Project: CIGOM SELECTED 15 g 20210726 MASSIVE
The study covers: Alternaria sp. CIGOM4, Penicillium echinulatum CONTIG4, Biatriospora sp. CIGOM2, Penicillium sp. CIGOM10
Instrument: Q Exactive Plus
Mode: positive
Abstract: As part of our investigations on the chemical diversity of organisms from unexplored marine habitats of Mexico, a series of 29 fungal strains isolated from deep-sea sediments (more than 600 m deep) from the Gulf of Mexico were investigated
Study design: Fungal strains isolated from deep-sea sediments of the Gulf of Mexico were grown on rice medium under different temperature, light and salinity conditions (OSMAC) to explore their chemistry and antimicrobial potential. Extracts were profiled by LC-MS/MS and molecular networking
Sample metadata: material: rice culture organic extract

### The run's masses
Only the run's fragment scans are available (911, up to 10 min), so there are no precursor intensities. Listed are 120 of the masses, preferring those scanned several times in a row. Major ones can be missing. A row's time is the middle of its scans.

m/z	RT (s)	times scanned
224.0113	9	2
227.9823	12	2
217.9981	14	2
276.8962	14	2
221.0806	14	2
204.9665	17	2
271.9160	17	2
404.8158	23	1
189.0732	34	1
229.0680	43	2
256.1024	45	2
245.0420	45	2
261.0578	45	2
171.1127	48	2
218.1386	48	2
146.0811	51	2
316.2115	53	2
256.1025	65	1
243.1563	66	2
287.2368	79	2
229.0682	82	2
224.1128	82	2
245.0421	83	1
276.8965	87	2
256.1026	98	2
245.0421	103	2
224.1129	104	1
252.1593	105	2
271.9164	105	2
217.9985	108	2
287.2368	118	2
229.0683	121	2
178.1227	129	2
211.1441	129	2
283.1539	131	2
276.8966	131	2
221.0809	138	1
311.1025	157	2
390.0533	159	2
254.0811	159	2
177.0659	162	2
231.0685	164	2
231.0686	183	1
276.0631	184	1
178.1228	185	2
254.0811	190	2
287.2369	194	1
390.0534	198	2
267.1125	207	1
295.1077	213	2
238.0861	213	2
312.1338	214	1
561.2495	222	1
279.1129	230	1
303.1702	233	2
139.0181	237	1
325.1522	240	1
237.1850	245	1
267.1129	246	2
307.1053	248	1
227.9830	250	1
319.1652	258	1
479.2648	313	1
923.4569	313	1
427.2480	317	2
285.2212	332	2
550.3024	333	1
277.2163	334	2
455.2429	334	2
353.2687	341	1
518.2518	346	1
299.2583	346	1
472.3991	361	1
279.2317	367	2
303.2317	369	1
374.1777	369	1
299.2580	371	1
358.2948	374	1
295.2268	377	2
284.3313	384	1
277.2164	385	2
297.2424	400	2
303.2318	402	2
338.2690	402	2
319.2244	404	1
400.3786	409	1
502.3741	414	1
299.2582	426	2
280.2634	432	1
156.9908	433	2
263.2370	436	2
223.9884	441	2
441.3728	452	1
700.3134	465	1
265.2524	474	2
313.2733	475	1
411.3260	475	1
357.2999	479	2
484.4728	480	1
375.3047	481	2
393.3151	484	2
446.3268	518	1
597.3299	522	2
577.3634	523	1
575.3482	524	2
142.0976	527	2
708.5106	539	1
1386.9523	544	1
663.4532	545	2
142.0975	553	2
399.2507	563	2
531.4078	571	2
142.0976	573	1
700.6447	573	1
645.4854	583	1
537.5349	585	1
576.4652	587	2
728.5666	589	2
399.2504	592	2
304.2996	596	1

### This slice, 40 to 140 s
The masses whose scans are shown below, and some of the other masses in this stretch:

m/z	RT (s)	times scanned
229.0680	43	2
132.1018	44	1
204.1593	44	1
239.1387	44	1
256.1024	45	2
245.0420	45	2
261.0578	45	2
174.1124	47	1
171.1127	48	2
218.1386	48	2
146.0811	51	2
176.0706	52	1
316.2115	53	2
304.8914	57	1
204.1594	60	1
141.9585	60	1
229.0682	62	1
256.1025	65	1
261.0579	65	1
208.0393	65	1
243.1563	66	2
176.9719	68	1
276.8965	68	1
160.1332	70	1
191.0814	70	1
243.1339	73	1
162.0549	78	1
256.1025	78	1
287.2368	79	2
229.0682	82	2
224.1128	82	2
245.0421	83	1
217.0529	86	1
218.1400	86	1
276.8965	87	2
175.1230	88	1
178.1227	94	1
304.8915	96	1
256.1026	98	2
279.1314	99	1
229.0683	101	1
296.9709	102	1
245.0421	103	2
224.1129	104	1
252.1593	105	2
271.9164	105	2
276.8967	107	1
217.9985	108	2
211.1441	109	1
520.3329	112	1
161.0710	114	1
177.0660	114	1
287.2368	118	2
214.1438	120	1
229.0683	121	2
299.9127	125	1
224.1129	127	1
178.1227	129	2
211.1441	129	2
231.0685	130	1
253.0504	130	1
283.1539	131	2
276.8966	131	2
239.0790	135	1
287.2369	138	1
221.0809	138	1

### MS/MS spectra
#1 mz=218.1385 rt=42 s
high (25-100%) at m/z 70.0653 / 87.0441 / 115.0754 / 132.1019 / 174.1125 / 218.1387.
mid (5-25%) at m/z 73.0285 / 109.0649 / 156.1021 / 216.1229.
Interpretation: The ion is C10H20NO4+.
Annotated peaks:
- 70.0653 C4H8N+
- 73.0285 C3H5O2+
- 87.0441 C4H7O2+
- 109.0649 C7H9O+
- 115.0754 C6H11O2+
- 132.1019 C6H14NO2+ (C4H6O2 lost)
- 156.1021 C8H14NO2+ (C2H6O2 lost)
- 174.1125 C8H16NO3+ (C2H4O lost)
- 218.1387 precursor

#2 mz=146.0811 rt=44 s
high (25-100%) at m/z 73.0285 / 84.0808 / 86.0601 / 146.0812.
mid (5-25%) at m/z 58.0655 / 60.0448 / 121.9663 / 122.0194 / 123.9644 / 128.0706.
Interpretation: The ion is C6H12NO3+.
Annotated peaks:
- 58.0655 C3H8N+ (C3H4O3 lost)
- 60.0448 C2H6NO+ (C4H6O2 lost)
- 73.0285 C3H5O2+ (C3H7NO lost)
- 84.0808 C5H10N+ (CH2O3 lost)
- 86.0601 C4H8NO+ (C2H4O2 lost)
- 128.0706 C6H10NO2+ (H2O lost)
- 146.0812 precursor

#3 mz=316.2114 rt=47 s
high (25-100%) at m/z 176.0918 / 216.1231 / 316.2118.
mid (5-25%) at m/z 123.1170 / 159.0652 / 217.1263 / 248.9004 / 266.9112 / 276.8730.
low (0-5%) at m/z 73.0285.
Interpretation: [M+H]+ of C16H29NO5; best candidate, uncertain: COC(=O)CCC(=O)OCCN1C(C)(C)CC(O)CC1(C)C.
Chance of each structure for C16H29NO5 [M+H]+:
- COC(=O)CCC(=O)OCCN1C(C)(C)CC(O)CC1(C)C, p=0.61
- C=C(CC(=O)OC)OOCCN1C(C)(C)CC(O)CC1(C)C, p=0.06
- COC(=O)CCC(=O)OCCN1C(C)(C)CCC(O)C1(C)C, p=0.03
- something else, p=0.30
Annotated peaks:
- 73.0285 C3H5O2+
- 123.1170 C9H15+
- 159.0652 C7H11O4+
- 176.0918 C7H14NO4+
- 216.1231 C10H18NO4+
- 316.2118 precursor

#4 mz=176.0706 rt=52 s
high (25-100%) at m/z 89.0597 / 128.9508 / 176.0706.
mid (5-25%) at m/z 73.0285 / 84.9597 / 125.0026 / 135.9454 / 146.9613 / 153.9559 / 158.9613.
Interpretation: The ion is C10H10NO2+.

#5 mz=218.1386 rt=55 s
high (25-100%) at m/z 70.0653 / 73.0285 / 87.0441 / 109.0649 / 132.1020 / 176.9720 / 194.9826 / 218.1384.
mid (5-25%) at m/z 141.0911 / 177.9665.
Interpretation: The ion is C10H20NO4+.
Annotated peaks:
- 70.0653 C4H8N+
- 73.0285 C3H5O2+
- 87.0441 C4H7O2+
- 109.0649 C7H9O+
- 132.1020 C6H14NO2+ (C4H6O2 lost)
- 141.0911 C8H13O2+ (C2H7NO2 lost)
- 218.1384 precursor

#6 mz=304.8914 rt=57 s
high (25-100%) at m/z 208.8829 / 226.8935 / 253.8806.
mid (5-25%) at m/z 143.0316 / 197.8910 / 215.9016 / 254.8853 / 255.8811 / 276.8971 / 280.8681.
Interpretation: Likely inorganic or metal-containing ion.

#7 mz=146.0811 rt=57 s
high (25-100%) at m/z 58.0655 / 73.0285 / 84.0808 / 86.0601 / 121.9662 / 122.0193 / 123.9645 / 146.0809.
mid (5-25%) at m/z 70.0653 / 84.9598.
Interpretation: The ion is C6H12NO3+.
Annotated peaks:
- 58.0655 C3H8N+ (C3H4O3 lost)
- 70.0653 C4H8N+ (C2H4O3 lost)
- 73.0285 C3H5O2+ (C3H7NO lost)
- 84.0808 C5H10N+ (CH2O3 lost)
- 86.0601 C4H8NO+ (C2H4O2 lost)
- 146.0809 precursor

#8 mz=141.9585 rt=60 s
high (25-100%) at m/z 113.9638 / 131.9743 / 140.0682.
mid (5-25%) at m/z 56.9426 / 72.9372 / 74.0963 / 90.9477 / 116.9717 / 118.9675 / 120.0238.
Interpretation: Likely iron adduct ion: FeC3H4NO2+.

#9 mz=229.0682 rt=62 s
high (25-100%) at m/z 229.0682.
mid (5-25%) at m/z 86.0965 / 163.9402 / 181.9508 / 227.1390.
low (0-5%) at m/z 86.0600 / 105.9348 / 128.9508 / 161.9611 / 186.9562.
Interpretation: Fragments with one fitting formula: 86.0600 C4H8NO+.

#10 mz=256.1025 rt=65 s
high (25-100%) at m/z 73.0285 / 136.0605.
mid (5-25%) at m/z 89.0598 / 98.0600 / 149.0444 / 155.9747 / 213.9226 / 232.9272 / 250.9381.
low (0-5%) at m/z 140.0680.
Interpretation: The ion is C8H18NO8+.
Annotated peaks:
- 73.0285 C3H5O2+
- 89.0598 C4H9O2+
- 149.0444 C5H9O5+

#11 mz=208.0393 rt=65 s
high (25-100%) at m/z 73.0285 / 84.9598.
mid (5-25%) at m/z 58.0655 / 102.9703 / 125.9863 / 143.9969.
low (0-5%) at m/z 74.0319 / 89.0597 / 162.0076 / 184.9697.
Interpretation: Fragments with one fitting formula: 73.0285 C3H5O2+, 58.0655 C3H8N+.

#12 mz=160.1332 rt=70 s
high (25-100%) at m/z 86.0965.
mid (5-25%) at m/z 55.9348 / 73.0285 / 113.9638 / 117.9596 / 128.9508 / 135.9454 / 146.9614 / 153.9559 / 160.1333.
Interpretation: The ion is C8H18NO2+.
Annotated peaks:
- 73.0285 C3H5O2+ (C5H13N lost)
- 86.0965 C5H12N+ (C3H6O2 lost)
- 160.1333 precursor

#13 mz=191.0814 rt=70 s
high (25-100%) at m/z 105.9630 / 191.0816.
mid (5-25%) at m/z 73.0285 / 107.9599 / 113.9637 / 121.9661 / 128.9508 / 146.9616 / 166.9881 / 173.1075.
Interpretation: Ion formula probably C10H11N2O2+.

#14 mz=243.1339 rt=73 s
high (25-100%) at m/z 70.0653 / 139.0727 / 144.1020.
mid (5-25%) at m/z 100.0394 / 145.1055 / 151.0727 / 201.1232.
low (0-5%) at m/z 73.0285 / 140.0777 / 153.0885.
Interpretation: Ion C11H19N2O4+, likely [M+H]+ of C11H18N2O4; structure open.
Annotated peaks:
- 70.0653 C4H8N+
- 100.0394 C4H6NO2+
- 144.1020 C7H14NO2+ (C4H5NO2 lost)
- 201.1232 C9H17N2O3+ (C2H2O lost)

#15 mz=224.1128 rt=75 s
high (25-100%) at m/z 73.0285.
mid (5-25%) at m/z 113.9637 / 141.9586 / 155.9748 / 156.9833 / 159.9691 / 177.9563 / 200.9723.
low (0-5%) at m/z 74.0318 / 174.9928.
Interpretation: Ion C8H18NO6+, likely [M+NH4]+ of C8H14O6; structure open.
Chance of each structure for C8H14O6 [M+NH4]+:
- 2-[2-(2-formyloxyethoxy)ethoxy]ethyl formate, O=COCCOCCOCCOC=O, p=0.18
- 2-[2-(1,3-dioxolan-2-yloxy)ethoxy]-1,3-dioxolane, C1COC(OCCOC2OCCO2)O1, p=0.07
- something else, p=0.75
Annotated peaks:
- 73.0285 C3H5O2+

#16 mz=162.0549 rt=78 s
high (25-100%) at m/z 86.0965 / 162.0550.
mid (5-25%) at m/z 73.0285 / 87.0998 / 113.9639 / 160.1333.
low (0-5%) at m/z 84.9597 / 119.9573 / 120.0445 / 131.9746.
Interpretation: Ion formula probably C9H8NO2+. Much of the strong signal is not assigned to this ion.

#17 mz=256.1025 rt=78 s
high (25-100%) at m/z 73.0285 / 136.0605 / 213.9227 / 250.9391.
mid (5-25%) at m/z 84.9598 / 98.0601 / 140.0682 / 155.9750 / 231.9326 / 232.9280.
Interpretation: Ion formula probably C8H18NO8+.
Annotated peaks:
- 73.0285 C3H5O2+

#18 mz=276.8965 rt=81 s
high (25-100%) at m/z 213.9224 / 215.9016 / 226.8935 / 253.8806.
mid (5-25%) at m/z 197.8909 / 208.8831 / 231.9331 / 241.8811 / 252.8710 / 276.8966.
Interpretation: Likely inorganic or metal-containing ion.

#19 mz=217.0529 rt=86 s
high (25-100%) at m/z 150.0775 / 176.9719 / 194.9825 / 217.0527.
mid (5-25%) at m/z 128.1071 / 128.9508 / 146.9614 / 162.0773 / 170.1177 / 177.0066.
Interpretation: Unassigned.

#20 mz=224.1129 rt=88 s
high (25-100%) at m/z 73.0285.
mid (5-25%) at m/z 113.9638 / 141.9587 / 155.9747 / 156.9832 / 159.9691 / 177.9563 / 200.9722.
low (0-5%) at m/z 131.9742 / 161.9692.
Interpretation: Ion C8H18NO6+, likely [M+NH4]+ of C8H14O6; structure open.
Chance of each structure for C8H14O6 [M+NH4]+:
- 2-[2-(2-formyloxyethoxy)ethoxy]ethyl formate, O=COCCOCCOCCOC=O, p=0.18
- 2-[2-(1,3-dioxolan-2-yloxy)ethoxy]-1,3-dioxolane, C1COC(OCCOC2OCCO2)O1, p=0.07
- something else, p=0.75
Annotated peaks:
- 73.0285 C3H5O2+

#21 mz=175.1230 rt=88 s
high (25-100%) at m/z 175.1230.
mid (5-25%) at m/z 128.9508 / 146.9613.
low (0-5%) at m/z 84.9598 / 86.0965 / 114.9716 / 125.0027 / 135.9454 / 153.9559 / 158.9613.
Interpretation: Unassigned.

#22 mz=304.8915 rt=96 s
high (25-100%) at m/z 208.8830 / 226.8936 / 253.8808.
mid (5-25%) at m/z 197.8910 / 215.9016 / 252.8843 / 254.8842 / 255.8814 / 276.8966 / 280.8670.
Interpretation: Likely inorganic or metal-containing ion.

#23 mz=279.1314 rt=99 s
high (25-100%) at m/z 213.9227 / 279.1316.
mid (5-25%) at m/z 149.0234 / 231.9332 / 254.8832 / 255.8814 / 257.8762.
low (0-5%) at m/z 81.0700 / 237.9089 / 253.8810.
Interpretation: Fragments with one fitting formula: 81.0700 C6H9+.

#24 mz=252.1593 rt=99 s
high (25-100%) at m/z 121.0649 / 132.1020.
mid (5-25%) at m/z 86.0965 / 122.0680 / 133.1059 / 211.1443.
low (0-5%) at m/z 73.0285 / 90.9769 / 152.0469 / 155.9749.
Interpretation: Ion C14H22NO3+, likely [M+H]+ of C14H21NO3; structure open.
Annotated peaks:
- 86.0965 C5H12N+
- 121.0649 C8H9O+
- 132.1020 C6H14NO2+

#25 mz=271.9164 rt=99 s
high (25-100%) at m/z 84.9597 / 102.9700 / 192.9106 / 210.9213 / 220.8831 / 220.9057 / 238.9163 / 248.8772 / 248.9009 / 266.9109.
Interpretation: Likely inorganic or metal-containing ion.

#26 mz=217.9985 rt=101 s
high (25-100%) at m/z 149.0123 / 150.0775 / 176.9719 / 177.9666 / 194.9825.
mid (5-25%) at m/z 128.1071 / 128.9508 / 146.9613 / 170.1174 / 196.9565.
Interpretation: Likely inorganic or metal-containing ion.

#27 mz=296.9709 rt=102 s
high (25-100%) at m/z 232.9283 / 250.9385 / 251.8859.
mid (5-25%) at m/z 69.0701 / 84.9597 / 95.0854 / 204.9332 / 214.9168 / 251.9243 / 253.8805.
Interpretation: Likely inorganic or metal-containing ion.

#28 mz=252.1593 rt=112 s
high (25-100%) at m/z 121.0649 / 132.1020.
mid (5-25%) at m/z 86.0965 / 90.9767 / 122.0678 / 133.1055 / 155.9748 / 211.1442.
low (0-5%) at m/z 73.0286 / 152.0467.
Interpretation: Ion C14H22NO3+, likely [M+H]+ of C14H21NO3; structure open.
Annotated peaks:
- 73.0286 C3H5O2+
- 86.0965 C5H12N+
- 121.0649 C8H9O+
- 132.1020 C6H14NO2+

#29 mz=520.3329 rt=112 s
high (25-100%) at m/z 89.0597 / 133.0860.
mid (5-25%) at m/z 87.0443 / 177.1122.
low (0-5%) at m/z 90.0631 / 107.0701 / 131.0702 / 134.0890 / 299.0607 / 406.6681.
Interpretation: Putatively undecaethylene glycol (C22H46O12, [M+NH4]+): OCCOCCOCCOCCOCCOCCOCCOCCOCCOCCOCCO.
Annotated peaks:
- 87.0443 C4H7O2+
- 89.0597 C4H9O2+ (*CCOCCO)
- 131.0702 C6H11O3+
- 133.0860 C6H13O3+ (*CCOCCOCCO)
- 177.1122 C8H17O4+ (*CCOCCOCCOCCO)

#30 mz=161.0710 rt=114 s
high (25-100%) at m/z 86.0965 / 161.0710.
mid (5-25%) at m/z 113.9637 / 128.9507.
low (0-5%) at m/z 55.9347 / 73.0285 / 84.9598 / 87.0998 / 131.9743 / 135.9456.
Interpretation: Fragments with one fitting formula: 86.0965 C5H12N+. Commonly read as 86.0965 (leucine or isoleucine immonium), though other structures fit.

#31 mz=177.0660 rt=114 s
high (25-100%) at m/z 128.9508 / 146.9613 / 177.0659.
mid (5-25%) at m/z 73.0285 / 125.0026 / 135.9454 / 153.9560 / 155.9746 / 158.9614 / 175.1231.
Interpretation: Ion formula probably C9H9N2O2+. The call may need more than this one scan. Much of the strong signal is not assigned to this ion.

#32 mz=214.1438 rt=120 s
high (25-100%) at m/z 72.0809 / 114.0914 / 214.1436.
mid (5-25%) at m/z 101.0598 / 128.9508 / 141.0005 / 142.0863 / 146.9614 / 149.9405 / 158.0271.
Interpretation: The ion is C11H20NO3+.
Annotated peaks:
- 72.0809 C4H10N+
- 101.0598 C5H9O2+
- 114.0914 C6H12NO+
- 142.0863 C7H12NO2+ (C4H8O lost)
- 214.1436 precursor

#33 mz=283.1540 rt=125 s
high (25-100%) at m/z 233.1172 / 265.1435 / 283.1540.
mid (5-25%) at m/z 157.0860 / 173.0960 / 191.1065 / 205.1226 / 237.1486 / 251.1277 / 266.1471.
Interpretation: The ion is C15H23O5+.
Annotated peaks:
- 157.0860 C8H13O3+
- 173.0960 C12H13O+
- 191.1065 C12H15O2+ (C3H8O3 lost)
- 205.1226 C13H17O2+ (C2H6O3 lost)
- 233.1172 C14H17O3+
- 237.1486 C14H21O3+ (CH2O2 lost)
- 251.1277 C14H19O4+ (CH4O lost)
- 265.1435 C15H21O4+ (H2O lost)
- 283.1540 precursor

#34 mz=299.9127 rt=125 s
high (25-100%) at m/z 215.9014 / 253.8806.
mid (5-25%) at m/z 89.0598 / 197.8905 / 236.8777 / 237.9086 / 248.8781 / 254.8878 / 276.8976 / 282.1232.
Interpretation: Likely inorganic or metal-containing ion.

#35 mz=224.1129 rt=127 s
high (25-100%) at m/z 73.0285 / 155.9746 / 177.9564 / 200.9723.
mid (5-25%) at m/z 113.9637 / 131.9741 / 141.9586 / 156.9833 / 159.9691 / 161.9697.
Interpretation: Ion C8H18NO6+, likely [M+NH4]+ of C8H14O6; structure open. Much of the strong signal is not assigned to this ion.

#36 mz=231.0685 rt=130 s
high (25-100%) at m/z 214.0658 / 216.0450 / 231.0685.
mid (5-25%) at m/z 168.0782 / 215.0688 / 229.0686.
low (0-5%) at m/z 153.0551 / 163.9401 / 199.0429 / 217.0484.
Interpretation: Ion C10H15O4S+, likely [M+H]+ of C10H14O4S; structure open.
Chance of each structure for C10H14O4S [M+H]+:
- 1,2,3-trimethoxy-5-methylsulfinylbenzene, COc1cc(S(C)=O)cc(OC)c1OC, p=0.14
- COc1cc(OC)c([S+](C)[O-])cc1OC (in silico), p=0.09
- COc1cc([S+](C)[O-])c(C)c(O)c1OC (in silico), p=0.03
- something else, p=0.74
Annotated peaks:
- 168.0782 C9H12O3+•
- 199.0429 C9H11O3S+ (CH4O lost)
- 214.0658 C10H14O3S+•
- 216.0450 C9H12O4S+•
- 231.0685 precursor

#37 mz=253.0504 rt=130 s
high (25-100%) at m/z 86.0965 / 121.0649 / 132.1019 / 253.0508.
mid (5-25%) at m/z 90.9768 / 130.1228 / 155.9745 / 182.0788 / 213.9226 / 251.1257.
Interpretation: Elutes with scan 36, and the two masses fit one molecule, C10H14O4S, as [M+H]+ there and [M+Na]+ here. From this scan alone: Fragments with one fitting formula: 86.0965 C5H12N+. Commonly read as 86.0965 (leucine or isoleucine immonium), though other structures fit.

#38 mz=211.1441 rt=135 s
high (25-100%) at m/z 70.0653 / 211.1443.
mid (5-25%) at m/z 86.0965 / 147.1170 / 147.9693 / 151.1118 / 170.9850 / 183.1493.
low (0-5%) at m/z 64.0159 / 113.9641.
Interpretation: The ion is C11H19N2O2+.
Chance of each structure for C11H18N2O2 [M+H]+:
- Cyclo(proline-leucine), CC(C)CC1NC(=O)C2CCCN2C1=O, p=0.26
- something else, p=0.74
Annotated peaks:
- 70.0653 C4H8N+
- 86.0965 C5H12N+
- 151.1118 C10H15O+ (CH4N2O lost)
- 183.1493 C10H19N2O+ (CO lost)
- 211.1443 precursor

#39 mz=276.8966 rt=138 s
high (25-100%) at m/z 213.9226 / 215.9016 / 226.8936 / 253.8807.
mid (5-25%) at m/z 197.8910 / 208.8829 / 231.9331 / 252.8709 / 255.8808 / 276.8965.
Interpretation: Likely inorganic or metal-containing ion.

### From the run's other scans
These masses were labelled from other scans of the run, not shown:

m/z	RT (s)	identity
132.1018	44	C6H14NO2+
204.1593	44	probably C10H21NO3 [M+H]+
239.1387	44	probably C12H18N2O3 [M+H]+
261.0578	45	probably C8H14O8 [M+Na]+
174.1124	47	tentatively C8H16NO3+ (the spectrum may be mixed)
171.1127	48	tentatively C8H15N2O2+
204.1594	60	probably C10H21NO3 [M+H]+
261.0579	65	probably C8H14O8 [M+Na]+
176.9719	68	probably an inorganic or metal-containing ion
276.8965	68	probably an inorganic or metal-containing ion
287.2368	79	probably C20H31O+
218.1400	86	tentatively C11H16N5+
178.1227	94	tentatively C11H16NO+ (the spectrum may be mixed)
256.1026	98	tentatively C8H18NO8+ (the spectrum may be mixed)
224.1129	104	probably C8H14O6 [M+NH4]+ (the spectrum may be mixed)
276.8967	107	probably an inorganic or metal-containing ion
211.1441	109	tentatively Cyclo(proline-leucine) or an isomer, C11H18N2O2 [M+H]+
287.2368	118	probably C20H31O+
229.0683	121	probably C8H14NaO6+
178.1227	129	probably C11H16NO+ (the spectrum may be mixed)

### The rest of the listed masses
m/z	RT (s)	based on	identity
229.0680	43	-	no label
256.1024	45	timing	probably [M+NH4]+ of the molecule that gives 261.0578 (C8H14O8)
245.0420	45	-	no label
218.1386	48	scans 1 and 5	C10H20NO4+
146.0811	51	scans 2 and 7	C6H12NO3+
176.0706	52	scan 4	probably C10H10NO2+
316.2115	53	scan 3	tentatively COC(=O)CCC(=O)OCCN1C(C)(C)CC(O)CC1(C)C, C16H29NO5 [M+H]+, usually a lab contaminant
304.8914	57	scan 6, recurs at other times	probably an inorganic or metal-containing ion (perhaps background, or a peak's tail)
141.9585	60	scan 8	probably an iron adduct ion
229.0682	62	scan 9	no label
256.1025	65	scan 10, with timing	probably [M+NH4]+ of the molecule that gives 261.0579 (C8H14O8)
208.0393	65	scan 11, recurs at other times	no label (perhaps background, or a peak's tail)
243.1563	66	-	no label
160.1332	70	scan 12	C8H18NO2+
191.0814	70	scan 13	tentatively C10H11N2O2+
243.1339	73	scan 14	probably C11H18N2O4 [M+H]+
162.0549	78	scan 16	tentatively C9H8NO2+ (the spectrum may be mixed)
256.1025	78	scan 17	tentatively C8H18NO8+
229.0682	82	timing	probably [M+Na]+ of the molecule that gives 224.1128 (C8H14O6)
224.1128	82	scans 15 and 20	probably C8H14O6 [M+NH4]+
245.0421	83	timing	probably [M+K]+ of the molecule that gives 224.1128 (C8H14O6)
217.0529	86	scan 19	no label
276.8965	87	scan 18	probably an inorganic or metal-containing ion
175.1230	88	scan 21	no label
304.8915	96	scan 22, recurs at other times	probably an inorganic or metal-containing ion (perhaps background, or a peak's tail)
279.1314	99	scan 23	no label
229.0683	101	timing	probably [M+Na]+ of the molecule that gives 224.1129 (C8H14O6)
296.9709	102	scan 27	probably an inorganic or metal-containing ion
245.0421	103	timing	probably [M+K]+ of the molecule that gives 224.1129 (C8H14O6)
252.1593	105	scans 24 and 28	probably C14H21NO3 [M+H]+
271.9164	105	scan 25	probably an inorganic or metal-containing ion
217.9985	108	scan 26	probably an inorganic or metal-containing ion
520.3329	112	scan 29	putatively undecaethylene glycol, C22H46O12 [M+NH4]+, usually a lab contaminant
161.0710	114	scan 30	no label
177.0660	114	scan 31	tentatively C9H9N2O2+ (the spectrum may be mixed)
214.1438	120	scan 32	C11H20NO3+
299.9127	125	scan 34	probably an inorganic or metal-containing ion
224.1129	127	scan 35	probably C8H14O6 [M+NH4]+ (the spectrum may be mixed)
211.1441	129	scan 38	C11H19N2O2+
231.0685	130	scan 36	probably C10H14O4S [M+H]+
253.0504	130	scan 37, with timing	probably [M+Na]+ of the molecule that gives 231.0685 (C10H14O4S)
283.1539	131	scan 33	C15H23O5+
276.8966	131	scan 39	probably an inorganic or metal-containing ion
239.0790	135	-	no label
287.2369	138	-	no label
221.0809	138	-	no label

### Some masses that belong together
- At 45 s, 2 masses probably come from one molecule, C8H14O8: 261.0578 [M+Na]+ and 256.1024 [M+NH4]+.
- At 65 s, 2 masses probably come from one molecule, C8H14O8: 261.0579 [M+Na]+ and 256.1025 [M+NH4]+.
- At 82 s, 3 masses probably come from one molecule, C8H14O6: 224.1128 [M+NH4]+, 229.0682 [M+Na]+ and 245.0421 [M+K]+.
- At 104 s, 3 masses probably come from one molecule, C8H14O6: 224.1129 [M+NH4]+, 229.0683 [M+Na]+ and 245.0421 [M+K]+.
- At 130 s, 2 masses probably come from one molecule, C10H14O4S: 231.0685 [M+H]+ and 253.0504 [M+Na]+.